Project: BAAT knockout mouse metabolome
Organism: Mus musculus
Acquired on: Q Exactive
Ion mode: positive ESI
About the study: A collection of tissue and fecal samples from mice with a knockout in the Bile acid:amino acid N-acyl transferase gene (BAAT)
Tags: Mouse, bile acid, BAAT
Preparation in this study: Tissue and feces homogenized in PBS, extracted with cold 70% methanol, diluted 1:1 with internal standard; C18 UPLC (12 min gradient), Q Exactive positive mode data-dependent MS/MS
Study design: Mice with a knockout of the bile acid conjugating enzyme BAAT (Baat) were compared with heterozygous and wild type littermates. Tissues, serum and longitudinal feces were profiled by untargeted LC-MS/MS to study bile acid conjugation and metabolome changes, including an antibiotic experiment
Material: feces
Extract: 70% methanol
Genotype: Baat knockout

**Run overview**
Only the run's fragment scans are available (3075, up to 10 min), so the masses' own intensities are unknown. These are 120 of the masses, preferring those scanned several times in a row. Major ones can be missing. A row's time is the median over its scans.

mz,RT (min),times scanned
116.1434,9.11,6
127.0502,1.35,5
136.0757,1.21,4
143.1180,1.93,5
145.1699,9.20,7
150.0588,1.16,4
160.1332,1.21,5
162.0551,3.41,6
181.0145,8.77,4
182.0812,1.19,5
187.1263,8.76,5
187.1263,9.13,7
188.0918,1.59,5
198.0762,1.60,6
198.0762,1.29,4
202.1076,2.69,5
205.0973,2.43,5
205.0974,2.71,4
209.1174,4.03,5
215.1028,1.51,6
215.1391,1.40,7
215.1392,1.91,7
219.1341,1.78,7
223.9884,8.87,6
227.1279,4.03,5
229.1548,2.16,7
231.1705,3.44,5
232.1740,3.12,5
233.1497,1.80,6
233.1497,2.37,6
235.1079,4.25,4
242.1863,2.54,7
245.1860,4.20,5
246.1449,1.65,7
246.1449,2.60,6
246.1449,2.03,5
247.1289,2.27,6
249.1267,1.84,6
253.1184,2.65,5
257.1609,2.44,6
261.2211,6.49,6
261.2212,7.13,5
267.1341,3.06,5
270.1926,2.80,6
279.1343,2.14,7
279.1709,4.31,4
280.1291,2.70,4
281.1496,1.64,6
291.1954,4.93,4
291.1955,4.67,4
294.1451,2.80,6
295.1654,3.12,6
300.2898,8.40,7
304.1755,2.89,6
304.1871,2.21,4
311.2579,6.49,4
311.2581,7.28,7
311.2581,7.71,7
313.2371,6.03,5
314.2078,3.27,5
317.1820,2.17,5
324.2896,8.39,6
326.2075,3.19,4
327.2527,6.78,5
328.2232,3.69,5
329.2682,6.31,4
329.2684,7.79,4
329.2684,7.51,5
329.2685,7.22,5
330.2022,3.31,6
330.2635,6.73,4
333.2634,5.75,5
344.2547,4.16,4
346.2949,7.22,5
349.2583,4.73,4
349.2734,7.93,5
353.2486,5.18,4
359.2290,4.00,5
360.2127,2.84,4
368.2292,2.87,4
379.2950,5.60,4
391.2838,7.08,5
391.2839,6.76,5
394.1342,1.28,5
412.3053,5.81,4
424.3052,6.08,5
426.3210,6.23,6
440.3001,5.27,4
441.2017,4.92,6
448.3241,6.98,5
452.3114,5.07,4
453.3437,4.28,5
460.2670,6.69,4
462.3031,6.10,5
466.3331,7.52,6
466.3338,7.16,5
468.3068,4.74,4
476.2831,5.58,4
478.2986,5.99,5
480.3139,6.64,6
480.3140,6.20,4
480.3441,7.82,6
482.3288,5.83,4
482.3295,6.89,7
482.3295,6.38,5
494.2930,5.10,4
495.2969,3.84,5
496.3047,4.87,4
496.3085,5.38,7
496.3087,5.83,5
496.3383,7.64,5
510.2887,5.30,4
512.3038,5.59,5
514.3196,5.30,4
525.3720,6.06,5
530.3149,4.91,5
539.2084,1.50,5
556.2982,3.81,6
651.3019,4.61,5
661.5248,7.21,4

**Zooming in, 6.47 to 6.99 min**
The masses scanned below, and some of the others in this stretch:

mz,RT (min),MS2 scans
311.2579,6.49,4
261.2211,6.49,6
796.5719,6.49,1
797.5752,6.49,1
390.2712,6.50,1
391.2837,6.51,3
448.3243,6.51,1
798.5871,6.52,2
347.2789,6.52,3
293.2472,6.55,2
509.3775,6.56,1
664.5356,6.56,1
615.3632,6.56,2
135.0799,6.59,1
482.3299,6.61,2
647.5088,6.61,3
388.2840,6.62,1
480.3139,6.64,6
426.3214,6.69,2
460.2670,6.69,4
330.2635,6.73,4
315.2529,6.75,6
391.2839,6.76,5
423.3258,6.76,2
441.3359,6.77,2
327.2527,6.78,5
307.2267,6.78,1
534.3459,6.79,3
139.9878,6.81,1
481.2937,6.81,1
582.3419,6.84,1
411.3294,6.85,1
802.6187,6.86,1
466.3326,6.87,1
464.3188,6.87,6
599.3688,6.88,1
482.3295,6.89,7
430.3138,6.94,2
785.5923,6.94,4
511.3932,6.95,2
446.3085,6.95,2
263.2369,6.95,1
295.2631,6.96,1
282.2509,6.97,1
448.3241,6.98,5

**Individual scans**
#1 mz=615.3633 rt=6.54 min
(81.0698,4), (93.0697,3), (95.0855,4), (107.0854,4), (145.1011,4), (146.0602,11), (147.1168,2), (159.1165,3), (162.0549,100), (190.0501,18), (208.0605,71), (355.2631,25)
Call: Best ion formula, uncertain: C34H51N2O8+. Confidence 0.65.

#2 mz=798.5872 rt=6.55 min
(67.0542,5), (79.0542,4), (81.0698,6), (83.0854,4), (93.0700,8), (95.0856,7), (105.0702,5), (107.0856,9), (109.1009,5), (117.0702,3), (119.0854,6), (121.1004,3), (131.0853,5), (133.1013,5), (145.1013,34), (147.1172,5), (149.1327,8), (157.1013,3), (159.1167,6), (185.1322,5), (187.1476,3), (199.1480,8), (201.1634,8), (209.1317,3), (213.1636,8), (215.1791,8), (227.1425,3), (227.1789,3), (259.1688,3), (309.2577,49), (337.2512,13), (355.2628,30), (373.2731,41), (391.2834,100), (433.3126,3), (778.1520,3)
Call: Likely 12-Ketolithocholic acid, CC(CCC(=O)O)C1CCC2C3CCC4CC(O)CCC4(C)C3CC(=O)C12C or a close isomer (C24H38O4, [2M+NH4]+). Another ion of the same compound would help confirm this. Confidence 0.78.

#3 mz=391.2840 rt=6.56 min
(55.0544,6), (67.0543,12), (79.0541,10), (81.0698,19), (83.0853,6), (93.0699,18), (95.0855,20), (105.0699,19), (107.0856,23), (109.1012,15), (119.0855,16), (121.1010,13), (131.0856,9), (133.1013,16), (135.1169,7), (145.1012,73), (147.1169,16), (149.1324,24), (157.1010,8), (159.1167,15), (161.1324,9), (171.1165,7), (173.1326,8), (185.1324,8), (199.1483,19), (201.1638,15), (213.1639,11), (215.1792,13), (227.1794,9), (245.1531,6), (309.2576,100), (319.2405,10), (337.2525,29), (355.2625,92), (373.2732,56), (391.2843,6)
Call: Comes out with scan 2, and together they fit one molecule, C24H38O4, as [2M+NH4]+ there and [M+H]+ here. Level 2: 12-Ketolithocholic acid | C24H38O4 | [M+H]+ | CC(CCC(=O)O)C1CCC2C3CCC4CC(O)CCC4(C)C3CC(=O)C12C

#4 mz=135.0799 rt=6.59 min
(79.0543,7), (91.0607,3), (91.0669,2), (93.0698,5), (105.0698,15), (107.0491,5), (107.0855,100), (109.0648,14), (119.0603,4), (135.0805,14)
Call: Composition C9H11O+; not identified further. Confidence 1.00. Likely class: Benzene and substituted derivatives.

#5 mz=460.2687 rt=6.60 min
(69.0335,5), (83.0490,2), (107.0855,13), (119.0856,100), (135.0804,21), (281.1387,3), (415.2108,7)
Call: Best ion formula, uncertain: C26H38NO6+. This scan alone may not settle the call. Confidence 0.67.

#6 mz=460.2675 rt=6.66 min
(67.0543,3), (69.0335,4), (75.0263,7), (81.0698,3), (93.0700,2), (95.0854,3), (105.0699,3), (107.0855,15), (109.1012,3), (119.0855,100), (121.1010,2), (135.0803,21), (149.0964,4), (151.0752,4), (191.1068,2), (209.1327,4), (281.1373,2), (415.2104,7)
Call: Low-mass fragments fit 135.0803 C9H11O+, 119.0855 C9H11+, 107.0855 C8H11+. Formula candidates: C26H38NO6+, score 0.27. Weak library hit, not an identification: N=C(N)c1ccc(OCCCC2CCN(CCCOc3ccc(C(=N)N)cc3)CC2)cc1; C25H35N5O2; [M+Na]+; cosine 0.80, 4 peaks.

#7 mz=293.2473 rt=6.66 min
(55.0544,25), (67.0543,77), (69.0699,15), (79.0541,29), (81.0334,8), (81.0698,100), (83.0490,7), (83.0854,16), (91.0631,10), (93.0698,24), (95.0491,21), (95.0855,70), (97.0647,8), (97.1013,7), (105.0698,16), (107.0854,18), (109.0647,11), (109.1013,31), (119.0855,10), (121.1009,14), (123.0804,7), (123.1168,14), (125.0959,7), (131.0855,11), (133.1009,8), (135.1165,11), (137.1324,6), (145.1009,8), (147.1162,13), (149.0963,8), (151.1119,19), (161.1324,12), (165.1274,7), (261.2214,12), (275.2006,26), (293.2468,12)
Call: Precursor loses CH4O to 261.2214. A weak lead: FA 18:3 methyl ester, C19H32O2, [M+H]+. Confidence 0.57.

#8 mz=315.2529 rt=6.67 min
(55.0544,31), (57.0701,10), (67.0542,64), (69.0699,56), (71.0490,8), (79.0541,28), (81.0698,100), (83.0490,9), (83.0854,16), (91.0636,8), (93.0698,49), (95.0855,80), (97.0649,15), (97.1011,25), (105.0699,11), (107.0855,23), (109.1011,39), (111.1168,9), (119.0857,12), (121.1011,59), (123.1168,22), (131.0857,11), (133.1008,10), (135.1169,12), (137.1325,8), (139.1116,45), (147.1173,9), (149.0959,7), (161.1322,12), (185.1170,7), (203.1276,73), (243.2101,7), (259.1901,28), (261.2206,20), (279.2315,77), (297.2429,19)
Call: Precursor loses H2O to 297.2429, 2 H2O to 279.2315, 3 H2O to 261.2206, C4H8 to 259.1901. A weak lead: FA 18:1;O2, C18H34O4, [M+H]+. Confidence 0.55.

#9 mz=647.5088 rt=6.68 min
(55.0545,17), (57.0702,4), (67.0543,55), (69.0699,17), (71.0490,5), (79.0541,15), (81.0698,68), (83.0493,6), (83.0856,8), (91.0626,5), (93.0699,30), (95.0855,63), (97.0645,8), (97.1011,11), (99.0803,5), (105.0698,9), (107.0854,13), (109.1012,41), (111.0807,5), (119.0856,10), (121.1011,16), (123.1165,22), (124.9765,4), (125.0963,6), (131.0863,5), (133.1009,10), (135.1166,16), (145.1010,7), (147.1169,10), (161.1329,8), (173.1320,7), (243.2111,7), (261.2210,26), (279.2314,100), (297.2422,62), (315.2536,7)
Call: Low-mass fragments fit 109.1012 C8H13+, 95.0855 C7H11+, 93.0699 C7H9+, 81.0698 C6H9+, 67.0543 C5H7+. Formula candidates: C36H71O9+, score 0.84. The first would be C36H70O9 as [M+H]+.

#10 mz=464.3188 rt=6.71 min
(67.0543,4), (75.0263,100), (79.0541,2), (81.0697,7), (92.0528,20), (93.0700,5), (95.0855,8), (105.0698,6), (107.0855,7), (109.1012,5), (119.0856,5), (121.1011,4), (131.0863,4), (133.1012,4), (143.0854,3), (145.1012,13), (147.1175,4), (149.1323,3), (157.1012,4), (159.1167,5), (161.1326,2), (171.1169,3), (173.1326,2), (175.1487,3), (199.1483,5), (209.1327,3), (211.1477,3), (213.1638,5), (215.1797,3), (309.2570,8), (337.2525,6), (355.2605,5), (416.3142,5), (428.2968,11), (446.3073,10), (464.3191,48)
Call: Precursor loses 2 H2O to 428.2968. [M+H-H2O]+ of C27H47NO4S; best candidate, uncertain: CSCCNC(=O)CCC(C)C1CCC2C3C(O)CC4CC(O)CCC4(C)C3CC(O)C12C. Confidence 0.58. Likely class: Steroids and steroid derivatives.
Structure candidates for C27H47NO4S [M+H-H2O]+, most likely first:
CSCCNC(=O)CCC(C)C1CCC2C3C(O)CC4CC(O)CCC4(C)C3CC(O)C12C, p=58%
CSCCNC(=O)CCC(C)C1CCC2C3C(O)C(O)C4CC(O)CCC4(C)C3CCC12C, p=9%
none of these, p=33%

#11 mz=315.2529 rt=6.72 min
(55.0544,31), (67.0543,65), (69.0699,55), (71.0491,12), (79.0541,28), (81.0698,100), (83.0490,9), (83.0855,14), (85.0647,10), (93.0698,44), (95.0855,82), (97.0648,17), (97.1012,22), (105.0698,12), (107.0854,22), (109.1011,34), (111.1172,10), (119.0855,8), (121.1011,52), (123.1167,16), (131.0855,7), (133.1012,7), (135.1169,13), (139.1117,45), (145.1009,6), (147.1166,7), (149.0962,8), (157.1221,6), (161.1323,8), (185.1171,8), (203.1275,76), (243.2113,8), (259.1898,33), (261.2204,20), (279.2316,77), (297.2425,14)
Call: Precursor loses H2O to 297.2425, 2 H2O to 279.2316, 3 H2O to 261.2204, C4H8 to 259.1898. A weak lead: FA 18:1;O2, C18H34O4, [M+H]+. Confidence 0.55.

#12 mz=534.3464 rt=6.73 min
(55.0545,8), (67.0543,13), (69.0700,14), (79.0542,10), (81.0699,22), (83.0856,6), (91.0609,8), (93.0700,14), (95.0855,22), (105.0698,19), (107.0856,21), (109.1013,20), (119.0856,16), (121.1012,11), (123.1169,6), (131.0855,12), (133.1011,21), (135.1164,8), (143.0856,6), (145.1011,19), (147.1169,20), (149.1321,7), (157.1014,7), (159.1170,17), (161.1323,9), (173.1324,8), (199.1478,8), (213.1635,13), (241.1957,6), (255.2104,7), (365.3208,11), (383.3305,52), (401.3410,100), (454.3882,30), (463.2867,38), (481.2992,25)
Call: Precursor loses SO3 to 454.3882. Composition C27H52NO7S+; not identified further. Confidence 0.99. Likely class: Steroids and steroid derivatives.

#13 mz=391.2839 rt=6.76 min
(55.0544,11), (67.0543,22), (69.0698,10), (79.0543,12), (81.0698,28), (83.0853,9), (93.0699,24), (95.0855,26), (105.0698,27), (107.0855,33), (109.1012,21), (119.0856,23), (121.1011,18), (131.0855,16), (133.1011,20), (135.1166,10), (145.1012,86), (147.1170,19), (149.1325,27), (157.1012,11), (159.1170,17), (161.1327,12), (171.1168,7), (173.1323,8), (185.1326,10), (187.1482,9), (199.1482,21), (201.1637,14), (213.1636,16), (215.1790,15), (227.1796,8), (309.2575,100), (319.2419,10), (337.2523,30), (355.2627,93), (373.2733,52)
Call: Precursor loses H2O to 373.2733, 2 H2O to 355.2627, 3 H2O to 337.2523. C24H39O4+; most likely C24H38O4 as [M+H]+. No structure assigned. Confidence 0.93.

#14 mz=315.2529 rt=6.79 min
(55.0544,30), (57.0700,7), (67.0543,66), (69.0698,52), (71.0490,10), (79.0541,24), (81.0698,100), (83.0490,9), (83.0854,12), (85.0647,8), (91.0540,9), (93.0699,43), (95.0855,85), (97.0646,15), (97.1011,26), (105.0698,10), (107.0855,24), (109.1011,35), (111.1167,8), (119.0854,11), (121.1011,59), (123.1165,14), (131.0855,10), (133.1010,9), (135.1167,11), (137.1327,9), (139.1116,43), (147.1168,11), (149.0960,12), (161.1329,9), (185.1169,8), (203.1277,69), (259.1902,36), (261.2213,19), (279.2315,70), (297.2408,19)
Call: Precursor loses 2 H2O to 279.2315, 3 H2O to 261.2213, C4H8 to 259.1902. A weak lead: FA 18:1;O2, C18H34O4, [M+H]+. Confidence 0.55.

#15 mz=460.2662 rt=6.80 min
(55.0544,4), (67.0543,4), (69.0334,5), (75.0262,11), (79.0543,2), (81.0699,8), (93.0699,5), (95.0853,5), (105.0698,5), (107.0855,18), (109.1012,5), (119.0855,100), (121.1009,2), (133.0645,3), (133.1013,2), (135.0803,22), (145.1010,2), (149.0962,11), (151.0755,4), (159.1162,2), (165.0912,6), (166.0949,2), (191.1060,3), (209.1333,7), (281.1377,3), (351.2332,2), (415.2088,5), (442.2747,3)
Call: Low-mass fragments fit 149.0962 C10H13O+, 135.0803 C9H11O+, 119.0855 C9H11+, 107.0855 C8H11+, 81.0699 C6H9+. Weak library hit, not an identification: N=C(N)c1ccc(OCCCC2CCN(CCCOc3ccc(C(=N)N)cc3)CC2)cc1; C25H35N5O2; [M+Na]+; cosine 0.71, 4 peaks.

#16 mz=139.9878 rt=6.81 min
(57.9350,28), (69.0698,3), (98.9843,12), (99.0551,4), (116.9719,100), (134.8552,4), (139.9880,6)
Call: Likely inorganic or metal-containing ion. This scan alone may not settle the call. Confidence 0.78.

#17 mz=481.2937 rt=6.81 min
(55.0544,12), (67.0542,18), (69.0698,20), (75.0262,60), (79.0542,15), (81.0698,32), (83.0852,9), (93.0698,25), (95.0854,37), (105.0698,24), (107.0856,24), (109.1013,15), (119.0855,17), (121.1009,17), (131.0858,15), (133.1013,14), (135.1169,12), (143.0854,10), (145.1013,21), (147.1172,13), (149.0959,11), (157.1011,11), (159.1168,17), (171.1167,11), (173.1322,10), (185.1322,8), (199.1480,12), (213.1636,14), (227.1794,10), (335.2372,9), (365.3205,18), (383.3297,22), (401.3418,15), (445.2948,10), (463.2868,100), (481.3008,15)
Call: Low-mass fragments fit 107.0856 C8H11+, 105.0698 C8H9+, 95.0854 C7H11+, 93.0698 C7H9+, 81.0698 C6H9+.

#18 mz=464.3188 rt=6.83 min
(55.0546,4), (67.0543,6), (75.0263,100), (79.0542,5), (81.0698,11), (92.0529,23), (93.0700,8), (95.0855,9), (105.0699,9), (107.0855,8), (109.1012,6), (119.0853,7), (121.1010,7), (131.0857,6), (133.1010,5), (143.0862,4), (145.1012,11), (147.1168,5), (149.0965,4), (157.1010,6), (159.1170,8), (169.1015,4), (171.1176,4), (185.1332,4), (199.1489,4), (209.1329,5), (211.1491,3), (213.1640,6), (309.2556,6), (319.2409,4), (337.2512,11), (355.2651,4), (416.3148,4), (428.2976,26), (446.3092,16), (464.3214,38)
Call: Precursor loses H2O to 446.3092, 2 H2O to 428.2976. [M+H-H2O]+ of C27H47NO4S; best candidate, uncertain: CSCCNC(=O)CCC(C)C1CCC2C3C(O)CC4CC(O)CCC4(C)C3CC(O)C12C. Confidence 0.59.
Structure candidates for C27H47NO4S [M+H-H2O]+, most likely first:
CSCCNC(=O)CCC(C)C1CCC2C3C(O)CC4CC(O)CCC4(C)C3CC(O)C12C, p=59%
CSCCNC(=O)CCC(C)C1CCC2C3C(O)C(O)C4CC(O)CCC4(C)C3CCC12C, p=9%
none of these, p=32%

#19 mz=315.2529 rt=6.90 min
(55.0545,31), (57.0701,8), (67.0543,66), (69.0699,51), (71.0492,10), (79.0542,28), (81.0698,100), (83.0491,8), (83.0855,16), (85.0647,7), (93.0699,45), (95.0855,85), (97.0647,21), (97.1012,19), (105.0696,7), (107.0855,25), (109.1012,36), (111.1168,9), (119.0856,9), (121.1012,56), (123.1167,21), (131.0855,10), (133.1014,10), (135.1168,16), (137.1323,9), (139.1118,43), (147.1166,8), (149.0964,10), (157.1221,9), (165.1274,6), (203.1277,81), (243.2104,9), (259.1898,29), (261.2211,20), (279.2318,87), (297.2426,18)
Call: Precursor loses H2O to 297.2426, 2 H2O to 279.2318, 3 H2O to 261.2211, C4H8 to 259.1898. A weak lead: FA 18:1;O2, C18H34O4, [M+H]+. Confidence 0.55.

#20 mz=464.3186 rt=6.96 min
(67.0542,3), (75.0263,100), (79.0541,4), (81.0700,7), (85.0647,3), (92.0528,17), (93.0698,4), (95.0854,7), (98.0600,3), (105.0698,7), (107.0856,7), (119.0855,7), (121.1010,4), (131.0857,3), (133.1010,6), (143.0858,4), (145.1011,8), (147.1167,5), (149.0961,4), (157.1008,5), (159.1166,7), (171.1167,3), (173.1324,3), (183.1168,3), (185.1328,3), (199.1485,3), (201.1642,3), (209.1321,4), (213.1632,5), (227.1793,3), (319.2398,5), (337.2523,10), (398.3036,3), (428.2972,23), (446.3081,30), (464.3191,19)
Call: Precursor loses H2O to 446.3081, 2 H2O to 428.2972. [M+H-H2O]+ of C27H47NO4S; best candidate, uncertain: CSCCNC(=O)CCC(C)C1CCC2C3C(O)CC4CC(O)CCC4(C)C3CC(O)C12C. Confidence 0.59.
Structure candidates for C27H47NO4S [M+H-H2O]+, most likely first:
CSCCNC(=O)CCC(C)C1CCC2C3C(O)CC4CC(O)CCC4(C)C3CC(O)C12C, p=59%
CSCCNC(=O)CCC(C)C1CCC2C3C(O)C(O)C4CC(O)CCC4(C)C3CCC12C, p=9%
none of these, p=32%

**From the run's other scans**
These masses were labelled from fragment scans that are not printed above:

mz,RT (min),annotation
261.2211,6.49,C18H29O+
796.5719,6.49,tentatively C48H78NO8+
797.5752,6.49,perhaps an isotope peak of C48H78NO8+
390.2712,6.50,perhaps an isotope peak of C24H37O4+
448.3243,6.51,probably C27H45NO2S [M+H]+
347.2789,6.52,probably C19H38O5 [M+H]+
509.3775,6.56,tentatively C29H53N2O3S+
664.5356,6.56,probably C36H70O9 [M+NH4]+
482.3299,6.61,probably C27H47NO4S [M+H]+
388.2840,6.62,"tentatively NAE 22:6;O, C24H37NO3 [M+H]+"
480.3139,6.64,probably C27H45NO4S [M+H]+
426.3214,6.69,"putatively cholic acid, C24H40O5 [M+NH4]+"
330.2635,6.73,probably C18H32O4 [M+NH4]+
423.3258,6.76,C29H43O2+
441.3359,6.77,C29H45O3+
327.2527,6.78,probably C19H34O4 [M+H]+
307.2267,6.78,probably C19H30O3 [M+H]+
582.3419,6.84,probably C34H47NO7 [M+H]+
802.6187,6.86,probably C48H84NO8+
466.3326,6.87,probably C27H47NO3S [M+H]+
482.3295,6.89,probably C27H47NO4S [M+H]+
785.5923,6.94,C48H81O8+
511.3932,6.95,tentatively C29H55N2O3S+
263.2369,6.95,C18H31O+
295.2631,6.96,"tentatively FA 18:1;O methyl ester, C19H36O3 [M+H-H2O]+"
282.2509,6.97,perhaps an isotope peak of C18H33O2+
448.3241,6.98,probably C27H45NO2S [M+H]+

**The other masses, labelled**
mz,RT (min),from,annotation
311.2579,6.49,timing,probably [M+H-2H2O]+ of the molecule that gives 347.2789 (C19H38O5)
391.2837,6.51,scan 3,"putatively 12-Ketolithocholic acid, C24H38O4 [M+H]+"
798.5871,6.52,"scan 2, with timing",probably [2M+NH4]+ of the molecule that gives 391.2837 (putatively 12-Ketolithocholic acid)
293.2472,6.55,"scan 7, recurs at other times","tentatively FA 18:3 methyl ester, C19H32O2 [M+H]+ (perhaps background, or a peak's tail)"
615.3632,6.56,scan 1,tentatively C34H51N2O8+
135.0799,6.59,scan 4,C9H11O+
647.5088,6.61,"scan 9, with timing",probably [M+H]+ of the molecule that gives 664.5356 (C36H70O9)
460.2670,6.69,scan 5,tentatively C26H38NO6+
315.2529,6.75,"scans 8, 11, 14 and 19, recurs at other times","tentatively FA 18:1;O2, C18H34O4 [M+H]+ (perhaps background, or a peak's tail)"
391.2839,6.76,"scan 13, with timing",probably [M+H-H2O]+ of the molecule that gives 426.3214 (putatively cholic acid)
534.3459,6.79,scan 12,C27H52NO7S+
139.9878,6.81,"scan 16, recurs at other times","probably an inorganic or metal-containing ion (perhaps background, or a peak's tail)"
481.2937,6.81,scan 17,unlabelled
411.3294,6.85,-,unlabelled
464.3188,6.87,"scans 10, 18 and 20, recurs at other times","tentatively CSCCNC(=O)CCC(C)C1CCC2C3C(O)CC4CC(O)CCC4(C)C3CC(O)C12C, C27H47NO4S [M+H-H2O]+ (perhaps background, or a peak's tail)"
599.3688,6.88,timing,probably [M+NH4]+ of the molecule that gives 582.3419 (C34H47NO7)
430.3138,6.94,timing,probably [M+H-H2O]+ of the molecule that gives 448.3241 (C27H45NO2S)
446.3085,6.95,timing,probably [M+H-2H2O]+ of the molecule that gives 482.3295 (C27H47NO4S)

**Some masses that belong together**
- At 6.51 min, 2 masses probably come from one molecule, putatively 12-Ketolithocholic acid (C24H38O4): 391.2837 [M+H]+ and 798.5871 [2M+NH4]+.
- At 6.52 min, 2 masses probably come from one molecule, C19H38O5: 347.2789 [M+H]+ and 311.2579 [M+H-2H2O]+.
- At 6.56 min, 2 masses probably come from one molecule, C36H70O9: 664.5356 [M+NH4]+ and 647.5088 [M+H]+.
- At 6.69 min, 2 masses probably come from one molecule, putatively cholic acid (C24H40O5): 426.3214 [M+NH4]+ and 391.2839 [M+H-H2O]+.
- At 6.84 min, 2 masses probably come from one molecule, C34H47NO7: 582.3419 [M+H]+ and 599.3688 [M+NH4]+.
- At 6.89 min, 2 masses probably come from one molecule, C27H47NO4S: 482.3295 [M+H]+ and 446.3085 [M+H-2H2O]+.
- At 6.98 min, 2 masses probably come from one molecule, C27H45NO2S: 448.3241 [M+H]+ and 430.3138 [M+H-H2O]+.